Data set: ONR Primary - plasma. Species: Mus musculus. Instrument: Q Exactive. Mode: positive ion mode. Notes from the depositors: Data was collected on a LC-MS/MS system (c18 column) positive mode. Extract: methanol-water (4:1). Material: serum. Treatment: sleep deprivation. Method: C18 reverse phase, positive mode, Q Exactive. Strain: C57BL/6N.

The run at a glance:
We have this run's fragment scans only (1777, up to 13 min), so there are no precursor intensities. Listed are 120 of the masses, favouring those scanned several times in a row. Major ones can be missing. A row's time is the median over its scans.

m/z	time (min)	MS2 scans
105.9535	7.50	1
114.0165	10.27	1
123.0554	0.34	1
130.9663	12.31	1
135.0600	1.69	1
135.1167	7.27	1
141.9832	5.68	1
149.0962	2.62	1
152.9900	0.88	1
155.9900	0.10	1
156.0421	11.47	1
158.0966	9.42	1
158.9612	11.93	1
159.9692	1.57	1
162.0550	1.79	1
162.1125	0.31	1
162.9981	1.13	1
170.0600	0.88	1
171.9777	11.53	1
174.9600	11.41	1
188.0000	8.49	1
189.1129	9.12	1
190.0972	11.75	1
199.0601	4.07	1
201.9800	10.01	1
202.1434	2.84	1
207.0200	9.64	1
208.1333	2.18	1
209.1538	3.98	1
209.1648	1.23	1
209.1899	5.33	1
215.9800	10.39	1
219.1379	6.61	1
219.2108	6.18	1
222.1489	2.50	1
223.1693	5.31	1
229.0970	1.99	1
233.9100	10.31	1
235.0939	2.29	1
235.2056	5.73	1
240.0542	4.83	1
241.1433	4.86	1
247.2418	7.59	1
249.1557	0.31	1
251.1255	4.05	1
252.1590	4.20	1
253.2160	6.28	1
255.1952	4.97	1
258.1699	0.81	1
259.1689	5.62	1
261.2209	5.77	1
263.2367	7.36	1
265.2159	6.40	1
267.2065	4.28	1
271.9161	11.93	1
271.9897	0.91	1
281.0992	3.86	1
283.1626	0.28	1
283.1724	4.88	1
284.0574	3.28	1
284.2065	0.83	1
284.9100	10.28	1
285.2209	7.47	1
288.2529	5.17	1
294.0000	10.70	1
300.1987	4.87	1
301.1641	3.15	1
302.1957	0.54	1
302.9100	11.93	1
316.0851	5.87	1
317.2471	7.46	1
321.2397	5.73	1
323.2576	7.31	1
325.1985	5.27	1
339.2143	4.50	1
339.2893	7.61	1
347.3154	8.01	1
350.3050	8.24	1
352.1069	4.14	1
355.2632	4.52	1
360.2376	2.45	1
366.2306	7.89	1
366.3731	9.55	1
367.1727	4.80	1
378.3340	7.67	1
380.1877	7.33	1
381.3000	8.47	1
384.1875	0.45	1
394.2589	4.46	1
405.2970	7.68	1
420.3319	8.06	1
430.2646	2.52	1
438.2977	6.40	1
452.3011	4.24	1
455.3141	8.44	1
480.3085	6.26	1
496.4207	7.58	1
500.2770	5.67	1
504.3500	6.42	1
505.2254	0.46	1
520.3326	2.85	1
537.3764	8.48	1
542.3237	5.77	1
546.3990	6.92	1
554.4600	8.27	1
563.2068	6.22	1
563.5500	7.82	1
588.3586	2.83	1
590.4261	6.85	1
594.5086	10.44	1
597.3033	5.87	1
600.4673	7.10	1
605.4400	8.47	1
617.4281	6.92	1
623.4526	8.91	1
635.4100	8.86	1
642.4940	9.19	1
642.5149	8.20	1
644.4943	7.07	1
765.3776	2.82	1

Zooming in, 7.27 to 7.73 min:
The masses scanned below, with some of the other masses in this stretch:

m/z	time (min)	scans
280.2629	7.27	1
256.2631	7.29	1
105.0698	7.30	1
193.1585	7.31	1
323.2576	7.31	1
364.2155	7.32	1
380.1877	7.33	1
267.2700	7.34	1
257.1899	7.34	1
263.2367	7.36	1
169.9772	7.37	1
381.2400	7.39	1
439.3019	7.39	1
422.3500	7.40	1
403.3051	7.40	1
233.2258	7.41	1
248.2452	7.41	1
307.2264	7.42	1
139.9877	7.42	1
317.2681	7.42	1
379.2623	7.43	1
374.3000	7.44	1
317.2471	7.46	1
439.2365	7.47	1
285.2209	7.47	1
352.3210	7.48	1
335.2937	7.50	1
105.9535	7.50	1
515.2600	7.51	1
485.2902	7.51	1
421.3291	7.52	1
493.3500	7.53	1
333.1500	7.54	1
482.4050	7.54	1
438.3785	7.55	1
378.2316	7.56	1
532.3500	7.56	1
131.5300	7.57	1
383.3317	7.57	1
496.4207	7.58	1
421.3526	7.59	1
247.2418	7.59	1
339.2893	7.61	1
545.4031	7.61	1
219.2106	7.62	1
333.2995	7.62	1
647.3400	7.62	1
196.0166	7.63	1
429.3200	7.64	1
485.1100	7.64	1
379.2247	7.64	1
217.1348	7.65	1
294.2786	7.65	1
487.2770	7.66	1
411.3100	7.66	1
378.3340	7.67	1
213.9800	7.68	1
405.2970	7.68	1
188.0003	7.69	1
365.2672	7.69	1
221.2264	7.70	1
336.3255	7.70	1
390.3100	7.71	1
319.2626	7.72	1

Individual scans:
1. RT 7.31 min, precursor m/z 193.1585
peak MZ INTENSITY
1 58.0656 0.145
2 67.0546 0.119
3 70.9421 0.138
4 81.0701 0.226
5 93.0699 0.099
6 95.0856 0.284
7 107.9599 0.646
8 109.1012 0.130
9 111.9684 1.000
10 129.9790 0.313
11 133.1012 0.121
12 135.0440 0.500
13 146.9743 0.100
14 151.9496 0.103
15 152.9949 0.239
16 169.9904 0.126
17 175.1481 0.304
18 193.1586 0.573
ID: Likely formula C13H20O ([M+H]+, ion C13H21O+). Some main peaks are unassigned, so the spectrum may be mixed.

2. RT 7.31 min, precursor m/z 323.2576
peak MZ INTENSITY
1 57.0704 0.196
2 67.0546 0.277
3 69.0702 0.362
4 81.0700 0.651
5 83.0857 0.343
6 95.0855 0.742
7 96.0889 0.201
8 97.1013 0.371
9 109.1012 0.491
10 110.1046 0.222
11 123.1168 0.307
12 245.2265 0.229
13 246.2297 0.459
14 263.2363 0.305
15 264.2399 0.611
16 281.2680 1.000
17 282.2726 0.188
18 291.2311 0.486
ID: Composition C20H35O3+; not identified further.
Fragment ions:
- 57.0704 = C4H9+
- 67.0546 = C5H7+
- 69.0702 = C5H9+
- 81.0700 = C6H9+
- 83.0857 = C6H11+
- 95.0855 = C7H11+
- 97.1013 = C7H13+
- 109.1012 = C8H13+
- 123.1168 = C9H15+
- 245.2265 = C18H29+ (C2H6O3 lost)
- 263.2363 = C18H31O+ (C2H4O2 lost)
- 291.2311 = C19H31O2+ (CH4O lost)

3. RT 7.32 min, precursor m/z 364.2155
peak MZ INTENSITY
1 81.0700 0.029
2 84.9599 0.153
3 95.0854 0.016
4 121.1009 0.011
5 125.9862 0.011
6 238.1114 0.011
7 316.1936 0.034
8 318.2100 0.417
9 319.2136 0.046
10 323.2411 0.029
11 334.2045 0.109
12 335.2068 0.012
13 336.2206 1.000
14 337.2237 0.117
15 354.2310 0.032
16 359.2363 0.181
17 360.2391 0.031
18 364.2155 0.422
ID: Losses from the precursor: CO to 336.2206, CH2O to 334.2045, CH2O2 to 318.2100. Formula candidates: C17H34NO5S+ 0.52. If right, neutral C17H33NO5S, [M+H]+. Assuming C17H34NO5S+: fragments: 336.2206 C16H34NO4S+, 334.2045 C16H32NO4S+, 318.2100 C16H32NO3S+. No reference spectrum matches.

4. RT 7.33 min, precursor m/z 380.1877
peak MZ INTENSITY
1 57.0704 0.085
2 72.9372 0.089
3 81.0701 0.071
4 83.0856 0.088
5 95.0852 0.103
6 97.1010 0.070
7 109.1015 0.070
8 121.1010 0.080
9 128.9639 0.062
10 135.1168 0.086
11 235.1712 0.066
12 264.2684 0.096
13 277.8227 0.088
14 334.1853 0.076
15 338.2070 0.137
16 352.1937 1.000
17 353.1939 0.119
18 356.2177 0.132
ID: Losses from the precursor: CO to 352.1937. By mass alone: 135.1168 C10H15+, 121.1010 C9H13+, 109.1015 C8H13+, 97.1010 C7H13+, 95.0852 C7H11+, 83.0856 C6H11+, 81.0701 C6H9+, 57.0704 C4H9+. Formula candidates: C20H30NO4S+ 0.28. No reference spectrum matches.

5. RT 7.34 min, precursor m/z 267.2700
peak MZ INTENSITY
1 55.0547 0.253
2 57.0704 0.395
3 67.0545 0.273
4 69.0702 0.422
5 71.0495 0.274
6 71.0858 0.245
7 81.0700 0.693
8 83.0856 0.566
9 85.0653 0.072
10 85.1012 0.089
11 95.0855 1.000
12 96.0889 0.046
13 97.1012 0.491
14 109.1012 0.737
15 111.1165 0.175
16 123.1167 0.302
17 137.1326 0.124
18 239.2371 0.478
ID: By mass alone: 137.1326 C10H17+, 123.1167 C9H15+, 109.1012 C8H13+, 97.1012 C7H13+, 95.0855 C7H11+, 85.1012 C6H13+, 85.0653 C5H9O+, 83.0856 C6H11+, 81.0700 C6H9+, 71.0858 C5H11+, 71.0495 C4H7O+, 69.0702 C5H9+, 67.0545 C5H7+, 57.0704 C4H9+, 55.0547 C4H7+. No formula scored well. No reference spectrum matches.

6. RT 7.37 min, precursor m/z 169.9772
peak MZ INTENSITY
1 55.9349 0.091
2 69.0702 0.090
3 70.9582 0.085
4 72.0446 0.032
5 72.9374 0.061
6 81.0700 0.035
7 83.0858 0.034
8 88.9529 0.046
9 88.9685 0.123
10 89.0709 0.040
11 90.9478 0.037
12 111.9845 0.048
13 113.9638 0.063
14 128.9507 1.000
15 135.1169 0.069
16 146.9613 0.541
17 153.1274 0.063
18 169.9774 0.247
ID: Likely inorganic or metal-containing ion.

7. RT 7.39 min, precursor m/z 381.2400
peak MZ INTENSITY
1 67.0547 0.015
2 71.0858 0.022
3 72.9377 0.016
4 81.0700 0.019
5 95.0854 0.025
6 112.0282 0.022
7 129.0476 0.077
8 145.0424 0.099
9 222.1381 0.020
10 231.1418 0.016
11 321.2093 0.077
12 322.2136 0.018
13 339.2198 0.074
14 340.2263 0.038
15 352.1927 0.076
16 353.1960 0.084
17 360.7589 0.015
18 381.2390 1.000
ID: By mass alone: 95.0854 C7H11+, 81.0700 C6H9+, 71.0858 C5H11+, 67.0547 C5H7+. No formula scored well. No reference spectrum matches.

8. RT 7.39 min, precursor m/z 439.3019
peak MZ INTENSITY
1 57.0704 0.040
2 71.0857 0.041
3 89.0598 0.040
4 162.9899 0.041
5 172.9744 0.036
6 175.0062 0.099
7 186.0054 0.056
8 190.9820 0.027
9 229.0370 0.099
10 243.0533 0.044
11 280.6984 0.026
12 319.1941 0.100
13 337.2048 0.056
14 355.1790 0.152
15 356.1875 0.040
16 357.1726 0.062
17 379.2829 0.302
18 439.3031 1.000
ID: Likely formula C23H44O6 ([M+Na]+, ion C23H44NaO6+).

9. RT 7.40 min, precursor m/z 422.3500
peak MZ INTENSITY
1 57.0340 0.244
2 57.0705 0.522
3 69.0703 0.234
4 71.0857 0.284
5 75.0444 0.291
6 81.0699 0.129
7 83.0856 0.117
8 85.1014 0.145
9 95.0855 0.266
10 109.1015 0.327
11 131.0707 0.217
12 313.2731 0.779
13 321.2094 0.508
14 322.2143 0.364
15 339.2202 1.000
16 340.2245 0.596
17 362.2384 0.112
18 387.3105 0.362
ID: Composition C22H48NO6+; not identified further.
Fragment ions:
- 57.0340 = C3H5O+
- 57.0705 = C4H9+
- 69.0703 = C5H9+
- 71.0857 = C5H11+
- 75.0444 = C3H7O2+
- 81.0699 = C6H9+
- 83.0856 = C6H11+
- 85.1014 = C6H13+
- 95.0855 = C7H11+
- 109.1015 = C8H13+
- 131.0707 = C6H11O3+
- 313.2731 = C19H37O3+
- 387.3105 = C22H43O5+ (H2O + NH3 lost)

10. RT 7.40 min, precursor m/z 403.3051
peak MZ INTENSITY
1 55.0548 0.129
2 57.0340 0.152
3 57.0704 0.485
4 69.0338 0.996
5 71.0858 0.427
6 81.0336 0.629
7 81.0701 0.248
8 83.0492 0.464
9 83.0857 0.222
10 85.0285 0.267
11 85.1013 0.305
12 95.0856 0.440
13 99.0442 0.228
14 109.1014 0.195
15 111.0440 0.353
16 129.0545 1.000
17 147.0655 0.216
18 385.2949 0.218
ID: Tentatively Span 40, CCCCCCCCCCCCCCCC(=O)OCC(O)C1OCC(O)C1O or a related isomer (C22H42O6, [M+H]+). Likely class: Fatty Acyls.
Fragment ions:
- 55.0548 = C4H7+
- 57.0340 = C3H5O+
- 57.0704 = C4H9+
- 69.0338 = C4H5O+
- 71.0858 = C5H11+
- 81.0336 = C5H5O+
- 81.0701 = C6H9+
- 83.0492 = C5H7O+
- 83.0857 = C6H11+
- 85.0285 = C4H5O2+
- 85.1013 = C6H13+
- 95.0856 = C7H11+
- 99.0442 = C5H7O2+
- 109.1014 = C8H13+
- 111.0440 = C6H7O2+
- 129.0545 = C6H9O3+
- 147.0655 = C6H11O4+
- 385.2949 = C22H41O5+ (H2O lost)

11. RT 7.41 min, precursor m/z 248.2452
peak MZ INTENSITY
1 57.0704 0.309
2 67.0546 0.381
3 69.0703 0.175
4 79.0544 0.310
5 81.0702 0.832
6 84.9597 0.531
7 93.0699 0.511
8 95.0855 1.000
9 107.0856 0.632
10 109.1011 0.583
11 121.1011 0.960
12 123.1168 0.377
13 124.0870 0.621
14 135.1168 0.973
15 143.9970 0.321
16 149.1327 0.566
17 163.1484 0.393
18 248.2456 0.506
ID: Composition C18H31+; not identified further. The selected precursor is its M+1 isotope peak.

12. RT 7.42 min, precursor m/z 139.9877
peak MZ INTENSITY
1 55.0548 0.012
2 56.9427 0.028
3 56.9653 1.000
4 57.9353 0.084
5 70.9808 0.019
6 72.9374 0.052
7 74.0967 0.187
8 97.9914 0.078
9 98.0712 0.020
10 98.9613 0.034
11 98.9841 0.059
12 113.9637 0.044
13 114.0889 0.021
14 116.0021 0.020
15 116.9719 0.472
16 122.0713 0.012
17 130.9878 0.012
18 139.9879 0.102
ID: Likely inorganic or metal-containing ion.

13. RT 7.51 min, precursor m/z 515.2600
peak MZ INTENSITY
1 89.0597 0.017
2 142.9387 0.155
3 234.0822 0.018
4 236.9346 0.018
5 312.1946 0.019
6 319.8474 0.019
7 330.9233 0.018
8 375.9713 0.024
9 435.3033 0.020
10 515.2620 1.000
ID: Losses from the precursor: SO3 to 435.3033. By mass alone: 89.0597 C4H9O2+. No formula scored well. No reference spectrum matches.

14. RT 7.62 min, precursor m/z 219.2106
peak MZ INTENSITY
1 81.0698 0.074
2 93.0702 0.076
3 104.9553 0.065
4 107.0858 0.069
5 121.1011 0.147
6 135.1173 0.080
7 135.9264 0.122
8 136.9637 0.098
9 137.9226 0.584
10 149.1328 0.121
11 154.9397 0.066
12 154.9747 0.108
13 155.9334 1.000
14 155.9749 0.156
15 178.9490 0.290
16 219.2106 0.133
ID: Composition C16H27+; not identified further. A better scan would help confirm this. Some main peaks are unassigned, so the spectrum may be mixed.

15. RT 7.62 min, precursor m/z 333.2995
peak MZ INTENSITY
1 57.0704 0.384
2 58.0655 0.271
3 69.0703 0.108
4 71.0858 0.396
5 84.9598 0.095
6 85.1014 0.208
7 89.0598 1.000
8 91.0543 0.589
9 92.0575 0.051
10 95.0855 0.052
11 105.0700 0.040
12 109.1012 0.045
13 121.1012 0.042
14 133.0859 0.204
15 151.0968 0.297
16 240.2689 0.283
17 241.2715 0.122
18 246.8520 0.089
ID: Tentatively 2-[2-(2-tridecoxyethoxy)ethoxy]ethanol, CCCCCCCCCCCCCOCCOCCOCCO or a related isomer (C19H40O4, [M+H]+).
Fragment ions:
- 57.0704 = C4H9+
- 69.0703 = C5H9+
- 71.0858 = C5H11+
- 85.1014 = C6H13+
- 91.0543 = C7H7+
- 95.0855 = C7H11+
- 109.1012 = C8H13+
- 121.1012 = C9H13+
- 151.0968 = C6H15O4+

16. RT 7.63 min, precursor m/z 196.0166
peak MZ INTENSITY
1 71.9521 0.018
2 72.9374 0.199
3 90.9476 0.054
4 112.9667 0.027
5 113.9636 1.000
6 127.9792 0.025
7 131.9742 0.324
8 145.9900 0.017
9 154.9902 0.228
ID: Likely inorganic or metal-containing ion.

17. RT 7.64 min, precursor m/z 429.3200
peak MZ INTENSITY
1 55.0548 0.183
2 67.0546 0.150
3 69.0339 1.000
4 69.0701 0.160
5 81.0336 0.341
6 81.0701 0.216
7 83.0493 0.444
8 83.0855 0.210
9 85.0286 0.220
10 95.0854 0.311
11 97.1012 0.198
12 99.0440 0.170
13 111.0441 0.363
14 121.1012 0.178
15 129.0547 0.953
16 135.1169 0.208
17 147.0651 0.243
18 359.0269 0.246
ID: Tentatively Sorbitan monooleate, CCCCCCCCC=CCCCCCCCC(=O)OCC(O)C1OCC(O)C1O or a related isomer (C24H44O6, [M+H]+).
Fragment ions:
- 55.0548 = C4H7+
- 67.0546 = C5H7+
- 69.0339 = C4H5O+
- 69.0701 = C5H9+
- 81.0336 = C5H5O+
- 81.0701 = C6H9+
- 83.0493 = C5H7O+
- 83.0855 = C6H11+
- 85.0286 = C4H5O2+
- 95.0854 = C7H11+
- 97.1012 = C7H13+
- 99.0440 = C5H7O2+
- 111.0441 = C6H7O2+
- 121.1012 = C9H13+
- 129.0547 = C6H9O3+
- 135.1169 = C10H15+
- 147.0651 = C6H11O4+
Candidates for C24H44O6 [M+H]+, with the chance of each:
- Sorbitan monooleate, CCCCCCCCC=CCCCCCCCC(=O)OCC(O)C1OCC(O)C1O, p=49%
- CCCCCCCCC=CCCCCCCCC(=O)OC(CO)C1OCC(O)C1O, p=5%
- not listed, p=46%

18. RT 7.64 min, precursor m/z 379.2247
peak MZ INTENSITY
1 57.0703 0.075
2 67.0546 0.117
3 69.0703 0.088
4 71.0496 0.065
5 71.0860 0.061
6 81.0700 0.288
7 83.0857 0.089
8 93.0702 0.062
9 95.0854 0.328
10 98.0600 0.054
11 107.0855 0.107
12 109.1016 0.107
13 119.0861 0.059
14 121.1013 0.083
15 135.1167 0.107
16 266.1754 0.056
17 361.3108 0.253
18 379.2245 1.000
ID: Ion formula probably C23H32NaO3+. Another ion of the same compound would help confirm this.
Fragment ions:
- 57.0703 = C4H9+
- 67.0546 = C5H7+
- 69.0703 = C5H9+
- 71.0496 = C4H7O+
- 71.0860 = C5H11+
- 81.0700 = C6H9+
- 83.0857 = C6H11+
- 93.0702 = C7H9+
- 95.0854 = C7H11+
- 107.0855 = C8H11+
- 109.1016 = C8H13+
- 119.0861 = C9H11+
- 121.1013 = C9H13+
- 135.1167 = C10H15+
- 379.2245 = C23H32NaO3+ (precursor)

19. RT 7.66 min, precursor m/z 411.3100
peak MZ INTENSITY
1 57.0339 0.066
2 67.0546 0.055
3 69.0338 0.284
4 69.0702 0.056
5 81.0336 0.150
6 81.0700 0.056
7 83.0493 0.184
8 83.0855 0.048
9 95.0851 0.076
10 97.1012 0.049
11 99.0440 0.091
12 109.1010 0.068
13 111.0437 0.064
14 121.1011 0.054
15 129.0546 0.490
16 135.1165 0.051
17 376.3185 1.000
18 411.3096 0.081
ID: Appears at about the same time as scan 17, and the two masses fit one molecule, C24H44O6, as [M+H]+ there and [M+H-H2O]+ here. The ion is then C24H43O5+.
Fragment ions:
- 57.0339 = C3H5O+
- 67.0546 = C5H7+
- 69.0338 = C4H5O+
- 69.0702 = C5H9+
- 81.0336 = C5H5O+
- 81.0700 = C6H9+
- 83.0493 = C5H7O+
- 83.0855 = C6H11+
- 95.0851 = C7H11+
- 97.1012 = C7H13+
- 99.0440 = C5H7O2+
- 109.1010 = C8H13+
- 111.0437 = C6H7O2+
- 121.1011 = C9H13+
- 129.0546 = C6H9O3+
- 135.1165 = C10H15+
- 411.3096 = C24H43O5+ (precursor)

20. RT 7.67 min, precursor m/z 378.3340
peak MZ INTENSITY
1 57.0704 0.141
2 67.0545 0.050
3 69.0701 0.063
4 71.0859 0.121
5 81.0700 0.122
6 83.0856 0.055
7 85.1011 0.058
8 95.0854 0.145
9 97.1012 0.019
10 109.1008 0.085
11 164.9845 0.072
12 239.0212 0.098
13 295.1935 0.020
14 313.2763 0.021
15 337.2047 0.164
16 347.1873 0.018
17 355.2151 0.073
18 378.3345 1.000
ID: By mass alone: 109.1008 C8H13+, 97.1012 C7H13+, 95.0854 C7H11+, 85.1011 C6H13+, 83.0856 C6H11+, 81.0700 C6H9+, 71.0859 C5H11+, 69.0701 C5H9+, 67.0545 C5H7+, 57.0704 C4H9+. No formula scored well. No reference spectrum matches.

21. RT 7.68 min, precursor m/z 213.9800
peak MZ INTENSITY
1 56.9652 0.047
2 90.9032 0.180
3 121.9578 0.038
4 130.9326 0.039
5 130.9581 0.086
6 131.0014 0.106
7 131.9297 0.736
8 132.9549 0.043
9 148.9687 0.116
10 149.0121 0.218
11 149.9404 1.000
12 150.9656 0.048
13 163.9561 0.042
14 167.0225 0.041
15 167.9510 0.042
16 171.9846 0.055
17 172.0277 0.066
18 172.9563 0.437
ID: Likely inorganic or metal-containing ion.

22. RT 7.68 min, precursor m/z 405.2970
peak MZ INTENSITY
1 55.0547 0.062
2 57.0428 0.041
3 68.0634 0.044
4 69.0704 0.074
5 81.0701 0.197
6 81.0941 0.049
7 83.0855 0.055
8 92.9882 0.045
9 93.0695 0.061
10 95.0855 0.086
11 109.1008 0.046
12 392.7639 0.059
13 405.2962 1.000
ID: By mass alone: 109.1008 C8H13+, 95.0855 C7H11+, 93.0695 C7H9+, 83.0855 C6H11+, 81.0701 C6H9+, 69.0704 C5H9+, 55.0547 C4H7+. Formula candidates: C23H42NaO4+ 0.11; C20H41N2O6+ 0.09. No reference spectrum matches.

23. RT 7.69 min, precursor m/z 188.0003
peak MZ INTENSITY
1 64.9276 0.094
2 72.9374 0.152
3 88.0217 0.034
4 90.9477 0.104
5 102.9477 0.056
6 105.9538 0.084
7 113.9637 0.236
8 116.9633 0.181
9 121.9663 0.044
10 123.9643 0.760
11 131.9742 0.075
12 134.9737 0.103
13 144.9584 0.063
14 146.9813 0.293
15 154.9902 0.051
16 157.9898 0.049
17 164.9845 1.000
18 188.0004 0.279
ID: Likely inorganic or metal-containing ion.

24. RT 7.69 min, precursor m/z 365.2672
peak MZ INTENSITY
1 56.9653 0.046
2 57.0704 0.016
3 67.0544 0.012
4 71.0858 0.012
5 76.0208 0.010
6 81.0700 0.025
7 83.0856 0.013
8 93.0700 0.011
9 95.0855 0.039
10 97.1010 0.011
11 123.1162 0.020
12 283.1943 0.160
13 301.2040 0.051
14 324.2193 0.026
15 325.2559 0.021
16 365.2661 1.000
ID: By mass alone: 123.1162 C9H15+, 97.1010 C7H13+, 95.0855 C7H11+, 93.0700 C7H9+, 83.0856 C6H11+, 81.0700 C6H9+, 71.0858 C5H11+, 67.0544 C5H7+, 57.0704 C4H9+. No formula scored well. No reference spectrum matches.

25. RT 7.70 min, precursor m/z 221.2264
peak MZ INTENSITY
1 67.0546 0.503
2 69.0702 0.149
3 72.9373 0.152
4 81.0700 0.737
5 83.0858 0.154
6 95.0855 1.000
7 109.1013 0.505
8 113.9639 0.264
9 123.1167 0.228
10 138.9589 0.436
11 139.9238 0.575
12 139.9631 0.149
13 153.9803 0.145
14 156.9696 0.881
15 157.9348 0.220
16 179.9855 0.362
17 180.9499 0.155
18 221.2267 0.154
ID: Composition C16H29+; not identified further.

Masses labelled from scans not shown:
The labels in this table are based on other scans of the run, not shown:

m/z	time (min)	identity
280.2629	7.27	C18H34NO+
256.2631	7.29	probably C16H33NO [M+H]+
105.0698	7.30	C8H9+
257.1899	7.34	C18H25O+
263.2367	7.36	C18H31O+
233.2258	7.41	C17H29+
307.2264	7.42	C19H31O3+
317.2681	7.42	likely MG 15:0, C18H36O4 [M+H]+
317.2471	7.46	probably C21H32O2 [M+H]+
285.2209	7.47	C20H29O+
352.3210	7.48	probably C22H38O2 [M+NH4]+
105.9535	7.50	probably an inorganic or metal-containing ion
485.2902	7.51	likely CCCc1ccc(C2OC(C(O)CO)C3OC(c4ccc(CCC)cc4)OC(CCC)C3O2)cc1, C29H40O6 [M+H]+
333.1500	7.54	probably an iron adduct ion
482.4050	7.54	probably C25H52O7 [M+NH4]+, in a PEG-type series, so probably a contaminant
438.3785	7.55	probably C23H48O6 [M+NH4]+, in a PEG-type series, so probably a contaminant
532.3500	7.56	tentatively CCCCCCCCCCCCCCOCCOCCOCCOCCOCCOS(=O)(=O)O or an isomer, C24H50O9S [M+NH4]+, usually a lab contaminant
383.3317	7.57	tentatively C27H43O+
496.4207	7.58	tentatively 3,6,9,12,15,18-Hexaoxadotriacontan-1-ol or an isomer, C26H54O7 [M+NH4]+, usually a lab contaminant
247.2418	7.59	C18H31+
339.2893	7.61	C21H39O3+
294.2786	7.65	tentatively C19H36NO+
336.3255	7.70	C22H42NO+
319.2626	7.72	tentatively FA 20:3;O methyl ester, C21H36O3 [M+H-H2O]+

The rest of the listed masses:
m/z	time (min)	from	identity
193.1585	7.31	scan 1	probably C13H20O [M+H]+ (the spectrum may be mixed)
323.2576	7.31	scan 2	C20H35O3+
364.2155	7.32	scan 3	unknown
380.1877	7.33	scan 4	unknown
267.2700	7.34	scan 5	unknown
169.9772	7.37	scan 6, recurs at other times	probably an inorganic or metal-containing ion (perhaps background, or a peak's tail)
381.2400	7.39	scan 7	unknown
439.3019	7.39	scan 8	probably C23H44O6 [M+Na]+
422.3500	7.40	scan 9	C22H48NO6+
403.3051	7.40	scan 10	tentatively Span 40 or an isomer, C22H42O6 [M+H]+, usually a lab contaminant
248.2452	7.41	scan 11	perhaps an isotope peak of C18H31+
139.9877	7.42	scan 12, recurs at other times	probably an inorganic or metal-containing ion (perhaps background, or a peak's tail)
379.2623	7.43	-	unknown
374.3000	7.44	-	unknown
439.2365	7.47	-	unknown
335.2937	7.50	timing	probably [M+H]+ of the molecule that gives 352.3210 (C22H38O2)
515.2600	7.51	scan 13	unknown
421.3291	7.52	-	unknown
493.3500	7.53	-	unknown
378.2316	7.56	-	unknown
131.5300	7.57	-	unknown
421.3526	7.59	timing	probably [M+H]+ of the molecule that gives 438.3785 (C23H48O6), in a PEG-type series, so probably a contaminant
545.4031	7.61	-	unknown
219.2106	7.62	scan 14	probably C16H27+ (the spectrum may be mixed)
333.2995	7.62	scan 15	tentatively 2-[2-(2-tridecoxyethoxy)ethoxy]ethanol or an isomer, C19H40O4 [M+H]+, usually a lab contaminant
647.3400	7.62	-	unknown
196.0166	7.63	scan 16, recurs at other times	probably an inorganic or metal-containing ion (perhaps background, or a peak's tail)
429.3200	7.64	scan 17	tentatively Sorbitan monooleate or an isomer, C24H44O6 [M+H]+, usually a lab contaminant
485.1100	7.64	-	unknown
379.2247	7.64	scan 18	tentatively C23H32NaO3+
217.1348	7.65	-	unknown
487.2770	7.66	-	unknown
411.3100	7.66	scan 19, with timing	probably [M+H-H2O]+ of the molecule that gives 429.3200 (tentatively Sorbitan monooleate or an isomer), usually a lab contaminant
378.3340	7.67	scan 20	unknown
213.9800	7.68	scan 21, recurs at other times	probably an inorganic or metal-containing ion (perhaps background, or a peak's tail)
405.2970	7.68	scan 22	unknown
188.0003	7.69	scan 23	probably an inorganic or metal-containing ion
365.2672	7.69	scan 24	unknown
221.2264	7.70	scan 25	probably C16H29+
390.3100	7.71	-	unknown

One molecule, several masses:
- At 7.48 min, 2 masses probably come from one molecule, C22H38O2: 352.3210 [M+NH4]+ and 335.2937 [M+H]+.
- At 7.55 min, 2 masses probably come from one molecule, C23H48O6, in a PEG-type series, so probably a contaminant: 438.3785 [M+NH4]+ and 421.3526 [M+H]+.
- At 7.64 min, 2 masses probably come from one molecule, tentatively Sorbitan monooleate or an isomer (C24H44O6), usually a lab contaminant: 429.3200 [M+H]+ and 411.3100 [M+H-H2O]+.